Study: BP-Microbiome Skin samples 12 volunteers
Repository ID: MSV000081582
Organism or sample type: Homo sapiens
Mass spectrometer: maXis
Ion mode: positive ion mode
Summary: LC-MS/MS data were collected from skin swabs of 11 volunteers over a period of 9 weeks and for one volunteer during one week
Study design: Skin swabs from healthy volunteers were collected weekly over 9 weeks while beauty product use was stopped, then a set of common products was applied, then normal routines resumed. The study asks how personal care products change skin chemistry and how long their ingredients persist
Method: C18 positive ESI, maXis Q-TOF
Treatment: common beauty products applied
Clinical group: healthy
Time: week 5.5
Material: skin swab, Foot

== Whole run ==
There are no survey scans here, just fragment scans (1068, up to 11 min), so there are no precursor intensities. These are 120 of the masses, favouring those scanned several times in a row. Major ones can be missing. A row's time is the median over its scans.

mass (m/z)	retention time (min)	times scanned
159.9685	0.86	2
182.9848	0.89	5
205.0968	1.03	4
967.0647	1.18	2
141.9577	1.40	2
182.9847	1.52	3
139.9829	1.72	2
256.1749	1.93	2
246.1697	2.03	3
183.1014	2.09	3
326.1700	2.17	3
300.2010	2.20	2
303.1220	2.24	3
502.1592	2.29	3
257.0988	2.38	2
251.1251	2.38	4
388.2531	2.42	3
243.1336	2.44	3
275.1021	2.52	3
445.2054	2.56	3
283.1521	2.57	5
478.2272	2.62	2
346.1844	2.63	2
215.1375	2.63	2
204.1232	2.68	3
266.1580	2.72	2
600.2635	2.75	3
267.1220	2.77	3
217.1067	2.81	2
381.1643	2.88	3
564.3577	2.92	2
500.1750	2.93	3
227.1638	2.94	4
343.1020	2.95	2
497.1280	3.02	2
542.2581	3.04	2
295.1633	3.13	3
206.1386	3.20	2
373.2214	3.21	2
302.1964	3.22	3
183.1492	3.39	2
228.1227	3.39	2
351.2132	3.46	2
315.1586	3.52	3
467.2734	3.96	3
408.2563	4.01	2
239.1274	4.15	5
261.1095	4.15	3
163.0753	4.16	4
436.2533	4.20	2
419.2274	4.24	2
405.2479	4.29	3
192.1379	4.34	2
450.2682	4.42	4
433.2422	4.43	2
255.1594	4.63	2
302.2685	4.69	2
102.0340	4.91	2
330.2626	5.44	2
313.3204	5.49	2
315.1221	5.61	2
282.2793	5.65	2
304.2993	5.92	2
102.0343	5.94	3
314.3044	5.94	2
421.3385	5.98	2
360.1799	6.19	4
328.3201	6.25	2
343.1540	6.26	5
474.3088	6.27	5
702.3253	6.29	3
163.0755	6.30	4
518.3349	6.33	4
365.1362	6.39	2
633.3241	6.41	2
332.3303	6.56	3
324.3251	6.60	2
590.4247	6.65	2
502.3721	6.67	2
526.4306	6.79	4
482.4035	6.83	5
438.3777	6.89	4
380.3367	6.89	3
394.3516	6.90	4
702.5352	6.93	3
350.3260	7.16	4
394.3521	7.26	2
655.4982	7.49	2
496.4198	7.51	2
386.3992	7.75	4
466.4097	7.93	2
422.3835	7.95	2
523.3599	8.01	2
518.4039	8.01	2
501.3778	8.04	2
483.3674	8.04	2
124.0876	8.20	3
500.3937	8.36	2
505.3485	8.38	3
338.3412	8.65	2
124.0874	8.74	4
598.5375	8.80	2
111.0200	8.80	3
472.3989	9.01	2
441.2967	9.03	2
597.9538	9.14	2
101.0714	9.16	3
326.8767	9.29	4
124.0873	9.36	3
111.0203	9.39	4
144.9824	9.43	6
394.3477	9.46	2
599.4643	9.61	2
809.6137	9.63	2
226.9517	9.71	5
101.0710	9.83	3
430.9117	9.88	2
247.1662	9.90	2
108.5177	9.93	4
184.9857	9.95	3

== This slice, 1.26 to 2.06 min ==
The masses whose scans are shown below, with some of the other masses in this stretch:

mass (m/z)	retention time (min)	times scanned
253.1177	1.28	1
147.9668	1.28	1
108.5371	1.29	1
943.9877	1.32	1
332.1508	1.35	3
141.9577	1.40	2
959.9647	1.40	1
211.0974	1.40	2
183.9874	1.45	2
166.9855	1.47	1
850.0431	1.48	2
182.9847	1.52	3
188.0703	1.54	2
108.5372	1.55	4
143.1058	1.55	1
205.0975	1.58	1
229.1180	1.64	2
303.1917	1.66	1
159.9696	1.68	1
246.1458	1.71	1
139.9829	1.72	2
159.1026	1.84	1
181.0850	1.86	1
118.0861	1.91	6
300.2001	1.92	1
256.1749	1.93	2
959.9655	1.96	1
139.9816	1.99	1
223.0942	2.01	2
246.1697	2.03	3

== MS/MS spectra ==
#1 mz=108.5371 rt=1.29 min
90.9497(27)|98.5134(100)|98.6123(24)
Reads as inorganic or metal-containing ion. A better scan would help confirm this.

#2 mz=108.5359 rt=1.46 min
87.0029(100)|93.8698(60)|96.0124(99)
Reads as inorganic or metal-containing ion. A better scan would help confirm this.

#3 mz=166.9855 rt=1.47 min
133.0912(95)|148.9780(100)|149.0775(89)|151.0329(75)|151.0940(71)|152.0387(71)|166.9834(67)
Reads as inorganic or metal-containing ion. A better scan would help confirm this.

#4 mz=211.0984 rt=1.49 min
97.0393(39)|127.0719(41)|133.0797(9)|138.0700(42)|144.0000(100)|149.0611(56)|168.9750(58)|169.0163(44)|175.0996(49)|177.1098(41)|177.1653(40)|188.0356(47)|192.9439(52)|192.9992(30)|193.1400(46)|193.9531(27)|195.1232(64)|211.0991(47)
Ion formula probably C11H15O4+. A better scan would help confirm this. Much of the strong signal is not assigned to this ion.

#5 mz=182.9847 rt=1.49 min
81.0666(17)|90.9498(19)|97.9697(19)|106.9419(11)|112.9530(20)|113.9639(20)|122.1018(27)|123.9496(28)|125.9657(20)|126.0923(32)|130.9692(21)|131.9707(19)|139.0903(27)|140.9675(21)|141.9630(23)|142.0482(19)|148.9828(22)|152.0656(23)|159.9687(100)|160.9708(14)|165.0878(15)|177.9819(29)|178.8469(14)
Reads as inorganic or metal-containing ion. A better scan would help confirm this.

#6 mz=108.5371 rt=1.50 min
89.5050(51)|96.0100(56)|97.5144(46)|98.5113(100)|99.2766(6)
Reads as inorganic or metal-containing ion. A better scan would help confirm this.

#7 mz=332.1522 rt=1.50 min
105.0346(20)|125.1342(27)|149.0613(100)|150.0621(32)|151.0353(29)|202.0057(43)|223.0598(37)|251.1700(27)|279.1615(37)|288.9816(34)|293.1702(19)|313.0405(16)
Ion formula probably C18H22NO5+. A better scan would help confirm this. Much of the strong signal is not assigned to this ion.

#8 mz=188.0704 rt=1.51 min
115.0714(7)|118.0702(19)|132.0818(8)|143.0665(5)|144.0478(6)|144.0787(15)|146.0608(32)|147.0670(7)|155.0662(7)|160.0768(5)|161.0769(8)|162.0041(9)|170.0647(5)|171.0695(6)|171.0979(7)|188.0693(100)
Composition C11H10NO2+; not identified further.

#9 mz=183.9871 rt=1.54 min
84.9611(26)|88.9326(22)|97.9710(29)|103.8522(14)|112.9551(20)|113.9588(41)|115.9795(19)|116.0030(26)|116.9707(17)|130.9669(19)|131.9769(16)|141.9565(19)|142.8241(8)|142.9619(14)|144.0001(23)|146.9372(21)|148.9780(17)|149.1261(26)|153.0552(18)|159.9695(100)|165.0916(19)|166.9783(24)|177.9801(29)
Reads as inorganic or metal-containing ion. A better scan would help confirm this.

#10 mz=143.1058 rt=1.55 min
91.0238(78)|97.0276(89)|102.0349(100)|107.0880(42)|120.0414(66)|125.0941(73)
Composition C8H15O2+; not identified further. A better scan would help confirm this. Much of the strong signal is not assigned to this ion.

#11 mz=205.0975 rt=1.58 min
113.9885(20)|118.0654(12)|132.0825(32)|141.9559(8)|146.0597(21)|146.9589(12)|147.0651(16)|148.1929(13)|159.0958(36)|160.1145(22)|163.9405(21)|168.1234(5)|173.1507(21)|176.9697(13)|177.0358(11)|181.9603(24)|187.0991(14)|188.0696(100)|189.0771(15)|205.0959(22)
C11H13N2O2+; most likely C11H12N2O2 as [M+H]+. No structure assigned.

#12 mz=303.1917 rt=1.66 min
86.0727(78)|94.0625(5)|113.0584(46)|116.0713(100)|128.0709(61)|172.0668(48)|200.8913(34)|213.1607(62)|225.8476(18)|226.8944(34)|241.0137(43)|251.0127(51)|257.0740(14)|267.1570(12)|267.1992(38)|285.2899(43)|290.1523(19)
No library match. Candidate ion formulas, none certain: C14H27N2O5+ 0.12. By mass alone: 116.0713 C5H10NO2+.

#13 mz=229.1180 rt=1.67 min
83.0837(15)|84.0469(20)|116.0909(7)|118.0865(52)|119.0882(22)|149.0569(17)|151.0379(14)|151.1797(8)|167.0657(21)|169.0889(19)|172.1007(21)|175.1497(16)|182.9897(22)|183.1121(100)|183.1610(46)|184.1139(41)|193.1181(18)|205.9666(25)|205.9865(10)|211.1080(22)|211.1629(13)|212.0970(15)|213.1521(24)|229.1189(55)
Composition C10H17N2O4+; not identified further. A better scan would help confirm this.

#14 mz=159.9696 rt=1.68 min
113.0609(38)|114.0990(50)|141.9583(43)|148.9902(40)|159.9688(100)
Ion formula probably C4H2NO4S+. A better scan would help confirm this.

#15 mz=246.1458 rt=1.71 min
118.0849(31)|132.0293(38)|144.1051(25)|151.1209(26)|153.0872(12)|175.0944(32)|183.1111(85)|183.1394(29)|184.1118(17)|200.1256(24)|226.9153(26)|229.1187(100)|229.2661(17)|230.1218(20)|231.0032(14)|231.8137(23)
Ion formula probably C10H20N3O4+. This ion alone may not settle the call.
Annotated peaks: 118.0849 C5H12NO2+ (C5H8N2O2 lost); 132.0293 C4H6NO4+ (C6H14N2 lost); 153.0872 C4H13N2O4+ (C6H7N lost); 183.1111 C9H15N2O2+ (CH5NO2 lost); 229.1187 C10H17N2O4+ (NH3 lost)

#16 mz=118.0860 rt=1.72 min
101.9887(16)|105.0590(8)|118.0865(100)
Ion formula probably C5H12NO2+. A better scan would help confirm this.

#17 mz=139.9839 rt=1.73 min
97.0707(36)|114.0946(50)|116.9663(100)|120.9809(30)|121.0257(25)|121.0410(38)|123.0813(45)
Reads as inorganic or metal-containing ion. A better scan would help confirm this.

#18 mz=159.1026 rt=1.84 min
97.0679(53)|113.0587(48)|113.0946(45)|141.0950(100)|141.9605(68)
Ion formula probably C8H15O3+. A better scan would help confirm this.

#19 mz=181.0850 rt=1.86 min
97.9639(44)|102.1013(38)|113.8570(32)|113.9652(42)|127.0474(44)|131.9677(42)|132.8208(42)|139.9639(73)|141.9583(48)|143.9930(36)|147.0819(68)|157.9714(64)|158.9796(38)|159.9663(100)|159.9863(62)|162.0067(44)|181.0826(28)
Reads as inorganic or metal-containing ion. A better scan would help confirm this.

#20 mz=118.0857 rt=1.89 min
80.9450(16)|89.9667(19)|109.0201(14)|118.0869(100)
Ion formula probably C5H12NO2+. A better scan would help confirm this.

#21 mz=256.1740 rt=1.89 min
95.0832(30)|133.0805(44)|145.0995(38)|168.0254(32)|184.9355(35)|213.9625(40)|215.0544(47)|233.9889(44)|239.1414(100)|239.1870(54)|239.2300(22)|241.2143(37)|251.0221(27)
Composition C10H26NO6+; not identified further. A better scan would help confirm this. Much of the strong signal is not assigned to this ion.

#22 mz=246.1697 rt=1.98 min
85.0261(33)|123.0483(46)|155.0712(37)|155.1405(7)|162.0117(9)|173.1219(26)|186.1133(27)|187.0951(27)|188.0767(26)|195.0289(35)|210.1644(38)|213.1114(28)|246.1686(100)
Ion formula probably C12H24NO4+. A better scan would help confirm this. Much of the strong signal is not assigned to this ion.

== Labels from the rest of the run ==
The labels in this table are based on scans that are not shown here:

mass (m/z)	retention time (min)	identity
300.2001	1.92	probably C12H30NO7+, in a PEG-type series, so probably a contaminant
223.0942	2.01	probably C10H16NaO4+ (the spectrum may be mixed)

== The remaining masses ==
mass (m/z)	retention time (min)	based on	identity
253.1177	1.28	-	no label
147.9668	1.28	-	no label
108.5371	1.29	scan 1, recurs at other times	probably an inorganic or metal-containing ion (perhaps background, or a peak's tail)
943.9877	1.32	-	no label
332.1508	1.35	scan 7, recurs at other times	tentatively C18H22NO5+ (the spectrum may be mixed) (perhaps background, or a peak's tail)
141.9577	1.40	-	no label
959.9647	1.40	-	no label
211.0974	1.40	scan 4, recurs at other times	tentatively C11H15O4+ (the spectrum may be mixed) (perhaps background, or a peak's tail)
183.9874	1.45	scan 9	probably an inorganic or metal-containing ion
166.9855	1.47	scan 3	probably an inorganic or metal-containing ion
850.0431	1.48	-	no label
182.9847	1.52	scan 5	probably an inorganic or metal-containing ion
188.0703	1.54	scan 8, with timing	probably [M+H-NH3]+ of the molecule that gives 205.0975 (C11H12N2O2)
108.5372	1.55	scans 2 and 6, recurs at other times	probably an inorganic or metal-containing ion (perhaps background, or a peak's tail)
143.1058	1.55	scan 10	probably C8H15O2+ (the spectrum may be mixed)
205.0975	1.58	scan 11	probably C11H12N2O2 [M+H]+
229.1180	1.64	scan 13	probably C10H17N2O4+
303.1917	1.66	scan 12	no label
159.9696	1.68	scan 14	tentatively C4H2NO4S+
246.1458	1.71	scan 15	tentatively C10H20N3O4+
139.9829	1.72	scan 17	probably an inorganic or metal-containing ion
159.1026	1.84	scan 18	tentatively C8H15O3+
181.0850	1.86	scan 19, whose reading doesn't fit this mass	no label
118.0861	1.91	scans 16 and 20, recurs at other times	tentatively C5H12NO2+ (perhaps background, or a peak's tail)
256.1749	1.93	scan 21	probably C10H26NO6+ (the spectrum may be mixed), in a PEG-type series, so probably a contaminant
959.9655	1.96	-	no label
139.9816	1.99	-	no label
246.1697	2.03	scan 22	tentatively C12H24NO4+ (the spectrum may be mixed)

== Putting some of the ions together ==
- At 1.58 min, 2 masses probably come from one molecule, C11H12N2O2: 205.0975 [M+H]+ and 188.0703 [M+H-NH3]+.